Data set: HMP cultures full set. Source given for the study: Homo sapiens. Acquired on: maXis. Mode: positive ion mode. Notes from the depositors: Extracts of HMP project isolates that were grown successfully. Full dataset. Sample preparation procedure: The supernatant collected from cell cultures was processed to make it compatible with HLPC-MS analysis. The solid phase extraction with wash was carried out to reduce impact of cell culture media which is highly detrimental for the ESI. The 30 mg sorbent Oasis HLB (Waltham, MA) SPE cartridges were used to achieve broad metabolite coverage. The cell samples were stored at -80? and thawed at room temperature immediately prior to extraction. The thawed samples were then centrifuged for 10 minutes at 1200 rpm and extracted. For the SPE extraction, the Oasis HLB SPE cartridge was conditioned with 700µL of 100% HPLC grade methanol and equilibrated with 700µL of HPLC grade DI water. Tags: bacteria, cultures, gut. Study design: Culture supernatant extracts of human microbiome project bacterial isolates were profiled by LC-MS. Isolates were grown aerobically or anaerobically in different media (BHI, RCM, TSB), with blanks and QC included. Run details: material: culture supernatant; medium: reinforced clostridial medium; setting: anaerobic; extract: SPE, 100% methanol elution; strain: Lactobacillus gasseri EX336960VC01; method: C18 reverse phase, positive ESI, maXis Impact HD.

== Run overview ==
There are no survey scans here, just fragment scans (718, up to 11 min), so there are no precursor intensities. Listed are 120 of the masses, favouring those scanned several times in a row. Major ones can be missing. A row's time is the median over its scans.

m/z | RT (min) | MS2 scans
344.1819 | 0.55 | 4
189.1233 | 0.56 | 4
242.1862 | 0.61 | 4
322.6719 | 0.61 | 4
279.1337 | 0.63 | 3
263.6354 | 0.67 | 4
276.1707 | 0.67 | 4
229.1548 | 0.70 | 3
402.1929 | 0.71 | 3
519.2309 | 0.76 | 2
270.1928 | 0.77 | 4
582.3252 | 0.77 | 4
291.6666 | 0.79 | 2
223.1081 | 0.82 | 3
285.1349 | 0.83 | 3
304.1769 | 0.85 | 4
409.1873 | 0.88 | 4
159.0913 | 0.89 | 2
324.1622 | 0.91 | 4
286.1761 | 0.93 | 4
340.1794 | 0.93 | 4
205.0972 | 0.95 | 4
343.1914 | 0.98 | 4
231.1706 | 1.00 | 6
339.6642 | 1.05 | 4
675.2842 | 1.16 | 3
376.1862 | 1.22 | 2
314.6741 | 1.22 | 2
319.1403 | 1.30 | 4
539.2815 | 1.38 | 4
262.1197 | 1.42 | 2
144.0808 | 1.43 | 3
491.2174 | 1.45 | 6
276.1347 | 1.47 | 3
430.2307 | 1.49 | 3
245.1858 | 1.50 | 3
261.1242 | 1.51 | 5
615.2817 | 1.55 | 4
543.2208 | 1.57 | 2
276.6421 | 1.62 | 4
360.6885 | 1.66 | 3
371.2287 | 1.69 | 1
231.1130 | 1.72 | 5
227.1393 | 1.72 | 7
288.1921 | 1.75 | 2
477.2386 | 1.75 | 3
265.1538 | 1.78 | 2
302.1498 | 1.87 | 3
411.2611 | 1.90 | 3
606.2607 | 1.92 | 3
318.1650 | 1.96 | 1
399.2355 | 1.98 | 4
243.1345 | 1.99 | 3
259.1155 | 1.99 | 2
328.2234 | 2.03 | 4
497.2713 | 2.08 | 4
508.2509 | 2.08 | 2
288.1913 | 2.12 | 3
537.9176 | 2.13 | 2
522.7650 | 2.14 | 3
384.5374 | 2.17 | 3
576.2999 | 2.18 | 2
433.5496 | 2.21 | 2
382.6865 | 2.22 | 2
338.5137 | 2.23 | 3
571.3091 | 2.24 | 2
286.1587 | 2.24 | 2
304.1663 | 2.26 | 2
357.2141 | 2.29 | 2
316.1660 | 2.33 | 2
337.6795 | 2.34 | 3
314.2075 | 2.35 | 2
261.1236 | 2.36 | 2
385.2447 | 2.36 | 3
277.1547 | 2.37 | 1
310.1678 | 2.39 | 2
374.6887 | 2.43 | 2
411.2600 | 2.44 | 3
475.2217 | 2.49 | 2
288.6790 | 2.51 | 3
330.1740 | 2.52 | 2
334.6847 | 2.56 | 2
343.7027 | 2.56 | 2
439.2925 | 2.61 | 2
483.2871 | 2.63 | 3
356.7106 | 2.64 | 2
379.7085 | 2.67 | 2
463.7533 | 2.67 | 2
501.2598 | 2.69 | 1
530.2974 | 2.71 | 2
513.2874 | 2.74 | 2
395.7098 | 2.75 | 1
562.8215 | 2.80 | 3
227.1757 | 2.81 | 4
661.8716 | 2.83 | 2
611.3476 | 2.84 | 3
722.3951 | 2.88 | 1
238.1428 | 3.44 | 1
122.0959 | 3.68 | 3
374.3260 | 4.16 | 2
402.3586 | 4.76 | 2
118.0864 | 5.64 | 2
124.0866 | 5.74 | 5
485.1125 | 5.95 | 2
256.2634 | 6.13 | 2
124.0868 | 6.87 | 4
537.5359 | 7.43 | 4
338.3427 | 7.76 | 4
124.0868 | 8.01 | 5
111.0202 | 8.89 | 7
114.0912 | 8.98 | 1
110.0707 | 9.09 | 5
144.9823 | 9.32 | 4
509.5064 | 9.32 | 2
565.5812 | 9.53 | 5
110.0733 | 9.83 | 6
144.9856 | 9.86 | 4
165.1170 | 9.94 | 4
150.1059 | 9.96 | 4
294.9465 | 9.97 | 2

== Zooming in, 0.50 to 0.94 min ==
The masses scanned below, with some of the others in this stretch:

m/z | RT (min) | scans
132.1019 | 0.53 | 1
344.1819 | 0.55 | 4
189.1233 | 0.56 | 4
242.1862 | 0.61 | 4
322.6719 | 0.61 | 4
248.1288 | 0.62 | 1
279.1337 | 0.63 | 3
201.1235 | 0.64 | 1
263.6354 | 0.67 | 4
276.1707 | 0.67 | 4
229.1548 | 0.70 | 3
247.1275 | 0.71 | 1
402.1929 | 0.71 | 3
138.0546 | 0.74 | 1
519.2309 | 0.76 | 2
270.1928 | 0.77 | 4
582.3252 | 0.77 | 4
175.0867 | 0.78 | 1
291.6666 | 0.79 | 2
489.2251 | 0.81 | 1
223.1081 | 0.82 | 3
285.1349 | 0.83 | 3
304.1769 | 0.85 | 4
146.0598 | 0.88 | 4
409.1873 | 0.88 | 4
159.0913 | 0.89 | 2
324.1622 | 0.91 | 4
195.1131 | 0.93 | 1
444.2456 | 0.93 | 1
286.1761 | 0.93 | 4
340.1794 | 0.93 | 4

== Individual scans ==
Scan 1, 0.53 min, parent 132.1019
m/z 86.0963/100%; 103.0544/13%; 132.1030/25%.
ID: [M+H]+ of C6H13NO2; a weak lead is Leucine, CC(C)CC(N)C(=O)O or something close to it. Class: Carboxylic acids and derivatives.
Peak formulas, by exact mass: 132.1030 = C6H14NO2+ precursor; 86.0963 = C5H12N+ (loss of CH2O2)
Ranked candidates for C6H13NO2 [M+H]+: Leucine, CC(C)CC(N)C(=O)O, p=30%; Isoleucine, CCC(C)C(N)C(=O)O, p=5%; something else, p=65%

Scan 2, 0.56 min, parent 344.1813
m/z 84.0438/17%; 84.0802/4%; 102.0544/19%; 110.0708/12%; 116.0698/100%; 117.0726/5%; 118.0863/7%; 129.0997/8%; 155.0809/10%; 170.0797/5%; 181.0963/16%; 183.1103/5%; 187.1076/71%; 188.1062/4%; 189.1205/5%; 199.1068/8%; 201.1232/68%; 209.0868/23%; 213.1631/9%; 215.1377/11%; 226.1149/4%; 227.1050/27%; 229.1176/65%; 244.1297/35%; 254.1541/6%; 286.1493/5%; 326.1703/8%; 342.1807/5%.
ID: [M+H]+ of C15H25N3O6; a weak lead is Glu-Val-Pro, CC(C)C(NC(=O)C(N)CCC(=O)O)C(=O)N1CCCC1C(=O)O or something close to it.
Peak formulas, by exact mass: 326.1703 = C15H24N3O5+ (loss of H2O); 229.1176 = C10H17N2O4+; 227.1050 = C13H13N3O+•; 215.1377 = C10H19N2O3+; 201.1232 = C9H17N2O3+; 199.1068 = C9H15N2O3+; 188.1062 = C12H14NO+; 187.1076 = C8H15N2O3+; 181.0963 = C9H13N2O2+; 170.0797 = C8H12NO3+; 155.0809 = C7H11N2O2+; 118.0863 = C5H12NO2+; 116.0698 = C5H10NO2+; 110.0708 = C5H8N3+; 102.0544 = C4H8NO2+; 84.0802 = C5H10N+; 84.0438 = C4H6NO+
Ranked candidates for C15H25N3O6 [M+H]+: Glu-Val-Pro, CC(C)C(NC(=O)C(N)CCC(=O)O)C(=O)N1CCCC1C(=O)O, p=36%; Val-Glu-Pro, CC(C)C(N)C(=O)NC(CCC(=O)O)C(=O)N1CCCC1C(=O)O, p=3%; something else, p=61%

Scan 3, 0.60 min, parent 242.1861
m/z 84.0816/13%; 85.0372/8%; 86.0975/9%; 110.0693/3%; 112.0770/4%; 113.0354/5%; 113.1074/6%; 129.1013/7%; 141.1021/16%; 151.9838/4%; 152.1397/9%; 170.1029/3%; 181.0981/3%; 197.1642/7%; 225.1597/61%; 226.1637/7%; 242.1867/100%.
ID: Likely formula C12H23N3O2 ([M+H]+, ion C12H24N3O2+).
Peak formulas, by exact mass: 242.1867 = C12H24N3O2+ precursor; 225.1597 = C12H21N2O2+ (loss of NH3); 197.1642 = C11H21N2O+ (loss of CH3NO); 141.1021 = C7H13N2O+; 129.1013 = C6H13N2O+; 113.1074 = C6H13N2+; 113.0354 = C4H5N2O2+; 84.0816 = C5H10N+
Ranked candidates for C12H23N3O2 [M+H]+: 3-(4-aminobutyl)-6-(2-methylpropyl)piperazine-2,5-dione, CC(C)CC1NC(=O)C(CCCCN)NC1=O, p=40%; 3-(4-aminobutyl)-6-[(2S)-butan-2-yl]piperazine-2,5-dione, CCC(C)C1NC(=O)C(CCCCN)NC1=O (in silico), p=10%; something else, p=50%

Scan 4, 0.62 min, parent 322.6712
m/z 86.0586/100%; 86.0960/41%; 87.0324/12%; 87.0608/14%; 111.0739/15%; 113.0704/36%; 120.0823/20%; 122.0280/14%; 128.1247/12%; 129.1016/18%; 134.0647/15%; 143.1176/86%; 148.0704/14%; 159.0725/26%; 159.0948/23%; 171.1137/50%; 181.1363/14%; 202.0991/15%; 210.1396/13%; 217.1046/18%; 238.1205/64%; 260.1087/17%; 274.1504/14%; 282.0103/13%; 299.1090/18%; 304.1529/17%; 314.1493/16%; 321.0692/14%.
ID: By mass alone: 113.0704 C5H9N2O+, 86.0960 C5H12N+, 86.0586 C4H8NO+. Possible markers: 86.0960 (leucine or isoleucine immonium).

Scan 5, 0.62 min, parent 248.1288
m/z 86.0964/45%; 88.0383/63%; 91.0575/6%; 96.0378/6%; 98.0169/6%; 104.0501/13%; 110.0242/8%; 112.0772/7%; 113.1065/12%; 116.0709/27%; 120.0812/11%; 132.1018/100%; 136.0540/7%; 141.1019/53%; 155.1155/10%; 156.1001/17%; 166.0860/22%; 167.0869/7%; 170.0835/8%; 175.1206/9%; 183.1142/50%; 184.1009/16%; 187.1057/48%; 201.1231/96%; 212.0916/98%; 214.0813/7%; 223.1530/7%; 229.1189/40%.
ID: By mass alone: 120.0812 C8H10N+, 116.0709 C5H10NO2+, 110.0242 C5H4NO2+, 104.0501 C7H6N+, 88.0383 C3H6NO2+, 86.0964 C5H12N+. Possible markers: 86.0964 (leucine or isoleucine immonium).

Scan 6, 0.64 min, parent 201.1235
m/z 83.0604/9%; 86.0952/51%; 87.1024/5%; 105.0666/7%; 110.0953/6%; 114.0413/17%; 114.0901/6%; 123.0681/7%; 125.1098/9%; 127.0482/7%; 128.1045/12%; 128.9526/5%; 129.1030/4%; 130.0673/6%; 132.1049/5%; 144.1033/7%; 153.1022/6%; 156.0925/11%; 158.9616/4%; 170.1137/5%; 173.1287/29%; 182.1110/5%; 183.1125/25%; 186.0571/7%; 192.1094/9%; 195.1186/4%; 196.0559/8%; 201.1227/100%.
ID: Likely formula C9H16N2O3 ([M+H]+, ion C9H17N2O3+).
Peak formulas, by exact mass: 201.1227 = C9H17N2O3+ precursor; 183.1125 = C9H15N2O2+ (loss of H2O); 173.1287 = C8H17N2O2+ (loss of CO); 153.1022 = C8H13N2O+ (loss of CH4O2); 129.1030 = C6H13N2O+ (loss of C3H4O2); 123.0681 = C7H9NO+•; 114.0901 = C6H12NO+ (loss of C3H5NO2); 110.0953 = C7H12N+ (loss of C2H5NO3); 105.0666 = C3H9N2O2+ (loss of C6H8O); 86.0952 = C5H12N+; 83.0604 = C4H7N2+
Ranked candidates for C9H16N2O3 [M+H]+: CC(C)CC1N=C(O)C(CO)N=C1O, p=28%; Cyclo-(Ile-Ser), CCC(C)C1NC(=O)C(CO)NC1=O, p=12%; 2-(ethenylcarbamoylamino)-4-methylpentanoic acid, C=CNC(=O)NC(CC(C)C)C(=O)O, p=5%; something else, p=55%

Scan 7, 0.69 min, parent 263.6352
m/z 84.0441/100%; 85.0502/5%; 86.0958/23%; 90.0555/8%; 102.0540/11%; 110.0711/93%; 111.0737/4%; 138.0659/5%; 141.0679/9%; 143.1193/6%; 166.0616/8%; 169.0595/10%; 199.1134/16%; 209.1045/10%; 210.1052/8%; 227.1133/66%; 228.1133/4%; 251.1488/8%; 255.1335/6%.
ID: Unassigned.

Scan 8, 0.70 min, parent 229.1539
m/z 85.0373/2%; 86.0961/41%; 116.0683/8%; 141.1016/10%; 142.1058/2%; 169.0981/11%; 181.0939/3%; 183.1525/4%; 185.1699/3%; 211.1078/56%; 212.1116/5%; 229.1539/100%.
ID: Ion formula C11H21N2O3+; adduct and structure open. This scan alone may not settle the call.

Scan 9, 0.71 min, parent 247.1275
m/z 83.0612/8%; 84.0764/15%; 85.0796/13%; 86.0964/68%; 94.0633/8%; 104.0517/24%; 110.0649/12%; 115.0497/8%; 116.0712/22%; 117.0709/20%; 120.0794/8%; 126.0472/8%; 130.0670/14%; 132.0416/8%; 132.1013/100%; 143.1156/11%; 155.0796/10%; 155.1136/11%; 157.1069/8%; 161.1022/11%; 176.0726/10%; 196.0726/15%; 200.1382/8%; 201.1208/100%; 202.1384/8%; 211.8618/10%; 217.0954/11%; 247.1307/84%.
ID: Neutral losses: CH2O2 to 201.1208. By mass alone: 116.0712 C5H10NO2+, 86.0964 C5H12N+, 83.0612 C4H7N2+. Possible markers: 86.0964 (leucine or isoleucine immonium).

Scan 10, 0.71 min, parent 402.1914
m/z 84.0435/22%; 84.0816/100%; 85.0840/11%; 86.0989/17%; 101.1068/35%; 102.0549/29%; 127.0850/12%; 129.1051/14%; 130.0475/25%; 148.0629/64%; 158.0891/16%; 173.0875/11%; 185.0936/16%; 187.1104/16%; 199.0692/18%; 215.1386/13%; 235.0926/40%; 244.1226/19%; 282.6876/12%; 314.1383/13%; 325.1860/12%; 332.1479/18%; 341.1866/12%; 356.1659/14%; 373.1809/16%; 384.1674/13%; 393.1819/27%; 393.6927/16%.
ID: By mass alone: 102.0549 C4H8NO2+, 101.1068 C5H13N2+, 84.0816 C5H10N+. Possible markers: 84.0816 (lysine or pipecolate immonium).

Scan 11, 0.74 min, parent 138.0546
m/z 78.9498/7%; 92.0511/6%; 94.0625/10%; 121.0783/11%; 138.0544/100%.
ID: Ion formula C7H8NO2+; adduct and structure open.

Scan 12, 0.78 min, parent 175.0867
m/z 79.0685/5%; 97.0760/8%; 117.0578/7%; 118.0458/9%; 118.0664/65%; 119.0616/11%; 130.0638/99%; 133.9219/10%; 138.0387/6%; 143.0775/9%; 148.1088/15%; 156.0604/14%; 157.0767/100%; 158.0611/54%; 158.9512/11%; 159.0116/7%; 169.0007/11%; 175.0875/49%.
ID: Likely formula C10H10N2O ([M+H]+, ion C10H11N2O+). This scan alone may not settle the call.
Peak formulas, by exact mass: 175.0875 = C10H11N2O+ precursor; 157.0767 = C10H9N2+ (loss of H2O); 130.0638 = C9H8N+ (loss of CH3NO)
Ranked candidates for C10H10N2O [M+H]+: 2-amino-1-(1H-indol-3-yl)ethanone, NCC(=O)c1c[nH]c2ccccc12, p=31%; something else, p=69%

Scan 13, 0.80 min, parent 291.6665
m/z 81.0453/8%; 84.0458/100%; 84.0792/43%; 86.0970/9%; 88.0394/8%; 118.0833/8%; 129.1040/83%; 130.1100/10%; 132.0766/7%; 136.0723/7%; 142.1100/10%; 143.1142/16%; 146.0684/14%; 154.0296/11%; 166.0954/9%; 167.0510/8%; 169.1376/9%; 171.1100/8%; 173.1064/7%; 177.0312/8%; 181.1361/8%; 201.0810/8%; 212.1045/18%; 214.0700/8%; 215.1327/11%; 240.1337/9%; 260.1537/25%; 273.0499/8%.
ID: By mass alone: 88.0394 C3H6NO2+, 86.0970 C5H12N+, 81.0453 C4H5N2+.

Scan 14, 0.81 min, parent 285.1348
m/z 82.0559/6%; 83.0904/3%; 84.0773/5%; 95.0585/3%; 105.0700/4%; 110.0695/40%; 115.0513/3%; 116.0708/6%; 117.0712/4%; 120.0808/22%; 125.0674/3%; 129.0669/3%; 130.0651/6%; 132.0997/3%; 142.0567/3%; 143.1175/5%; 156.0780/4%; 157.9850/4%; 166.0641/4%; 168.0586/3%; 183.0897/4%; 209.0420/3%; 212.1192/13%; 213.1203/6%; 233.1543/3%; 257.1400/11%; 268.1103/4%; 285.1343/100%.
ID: Ion formula probably C15H17N4O2+.

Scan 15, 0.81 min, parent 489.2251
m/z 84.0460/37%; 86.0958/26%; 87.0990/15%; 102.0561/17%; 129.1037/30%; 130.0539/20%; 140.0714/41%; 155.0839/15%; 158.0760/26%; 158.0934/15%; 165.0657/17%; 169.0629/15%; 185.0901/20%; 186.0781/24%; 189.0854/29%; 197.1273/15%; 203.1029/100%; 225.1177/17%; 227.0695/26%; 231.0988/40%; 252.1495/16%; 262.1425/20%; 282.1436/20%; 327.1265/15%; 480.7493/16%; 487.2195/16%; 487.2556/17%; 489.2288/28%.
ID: By mass alone: 140.0714 C7H10NO2+, 86.0958 C5H12N+. Possible markers: 86.0958 (leucine or isoleucine immonium).

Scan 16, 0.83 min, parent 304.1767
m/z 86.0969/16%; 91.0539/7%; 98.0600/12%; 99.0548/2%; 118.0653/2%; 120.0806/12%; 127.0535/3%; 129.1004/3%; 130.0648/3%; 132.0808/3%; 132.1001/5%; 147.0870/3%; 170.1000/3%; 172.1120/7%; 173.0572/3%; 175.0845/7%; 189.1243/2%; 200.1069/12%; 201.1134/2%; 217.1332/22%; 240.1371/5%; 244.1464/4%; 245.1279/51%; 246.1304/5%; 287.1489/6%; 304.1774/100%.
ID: [M+H]+ of C15H21N5O2; probably N=C(N)NCCCC1NC(=O)C(Cc2ccccc2)NC1=O or a near isomer. Class: Carboxylic acids and derivatives.
Peak formulas, by exact mass: 304.1774 = C15H22N5O2+ precursor; 287.1489 = C15H19N4O2+ (loss of NH3); 245.1279 = C14H17N2O2+ (loss of CH5N3); 217.1332 = C13H17N2O+ (loss of C2H5N3O); 201.1134 = C11H13N4+; 200.1069 = C13H14NO+; 175.0845 = C8H9N5+•; 172.1120 = C12H14N+; 147.0870 = C4H11N4O2+; 132.0808 = C9H10N+; 130.0648 = C9H8N+; 127.0535 = C10H7+; 120.0806 = C8H10N+; 118.0653 = C8H8N+; 99.0548 = C4H7N2O+; 98.0600 = C5H8NO+; 91.0539 = C7H7+; 86.0969 = C5H12N+

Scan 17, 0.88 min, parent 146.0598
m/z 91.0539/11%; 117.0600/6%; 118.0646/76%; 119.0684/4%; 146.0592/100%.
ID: Ion formula C9H8NO+; adduct and structure open. This scan alone may not settle the call.
Peak formulas, by exact mass: 146.0592 = C9H8NO+ precursor; 118.0646 = C8H8N+ (loss of CO); 91.0539 = C7H7+ (loss of C2HNO)

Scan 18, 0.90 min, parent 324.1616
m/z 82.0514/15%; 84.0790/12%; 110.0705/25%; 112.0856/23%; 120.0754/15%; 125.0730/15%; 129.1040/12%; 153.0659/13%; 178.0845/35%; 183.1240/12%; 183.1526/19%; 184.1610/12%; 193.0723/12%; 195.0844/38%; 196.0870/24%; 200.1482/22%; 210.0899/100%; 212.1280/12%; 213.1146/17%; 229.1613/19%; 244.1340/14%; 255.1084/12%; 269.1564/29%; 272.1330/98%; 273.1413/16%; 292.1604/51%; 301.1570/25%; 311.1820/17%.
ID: Ion formula probably C20H22NO3+. This scan alone may not settle the call. Much of the strong signal is not assigned to this ion.

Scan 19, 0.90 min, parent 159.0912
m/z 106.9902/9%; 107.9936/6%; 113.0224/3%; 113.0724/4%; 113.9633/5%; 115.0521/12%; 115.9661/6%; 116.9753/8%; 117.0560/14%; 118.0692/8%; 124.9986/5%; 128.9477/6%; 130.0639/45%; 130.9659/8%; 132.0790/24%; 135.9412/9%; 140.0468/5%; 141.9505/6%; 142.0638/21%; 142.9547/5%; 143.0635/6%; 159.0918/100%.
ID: Likely formula C10H10N2 ([M+H]+, ion C10H11N2+).

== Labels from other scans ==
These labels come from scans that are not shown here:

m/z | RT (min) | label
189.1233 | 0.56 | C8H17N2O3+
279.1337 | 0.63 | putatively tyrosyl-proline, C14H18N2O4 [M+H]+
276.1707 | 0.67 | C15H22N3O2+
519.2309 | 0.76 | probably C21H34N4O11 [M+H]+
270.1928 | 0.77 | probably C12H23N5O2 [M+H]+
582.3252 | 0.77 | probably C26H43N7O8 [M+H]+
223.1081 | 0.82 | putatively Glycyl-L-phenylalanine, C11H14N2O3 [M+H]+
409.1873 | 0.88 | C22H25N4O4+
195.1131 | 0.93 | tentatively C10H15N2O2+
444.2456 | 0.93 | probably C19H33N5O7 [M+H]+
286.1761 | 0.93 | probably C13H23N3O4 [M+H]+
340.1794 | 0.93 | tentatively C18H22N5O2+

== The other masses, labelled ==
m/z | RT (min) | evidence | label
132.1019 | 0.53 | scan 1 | tentatively Leucine or an isomer, C6H13NO2 [M+H]+
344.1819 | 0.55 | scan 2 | tentatively Glu-Val-Pro or an isomer, C15H25N3O6 [M+H]+
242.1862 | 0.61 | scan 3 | probably C12H23N3O2 [M+H]+
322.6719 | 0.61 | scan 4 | unknown
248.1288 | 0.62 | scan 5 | unknown
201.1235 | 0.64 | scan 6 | probably C9H16N2O3 [M+H]+
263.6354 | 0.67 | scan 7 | unknown
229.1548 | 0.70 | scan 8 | probably C11H21N2O3+
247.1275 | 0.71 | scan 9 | unknown
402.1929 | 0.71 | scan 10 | unknown
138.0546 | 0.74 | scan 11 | probably C7H8NO2+
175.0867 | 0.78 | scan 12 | probably C10H10N2O [M+H]+
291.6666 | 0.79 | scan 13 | unknown
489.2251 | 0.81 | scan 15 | unknown
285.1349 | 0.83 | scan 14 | tentatively C15H17N4O2+
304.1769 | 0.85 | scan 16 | likely N=C(N)NCCCC1NC(=O)C(Cc2ccccc2)NC1=O or an isomer, C15H21N5O2 [M+H]+
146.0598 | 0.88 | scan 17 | probably C9H8NO+
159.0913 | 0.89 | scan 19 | probably C10H10N2 [M+H]+
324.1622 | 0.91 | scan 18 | tentatively C20H22NO3+ (the spectrum may be mixed)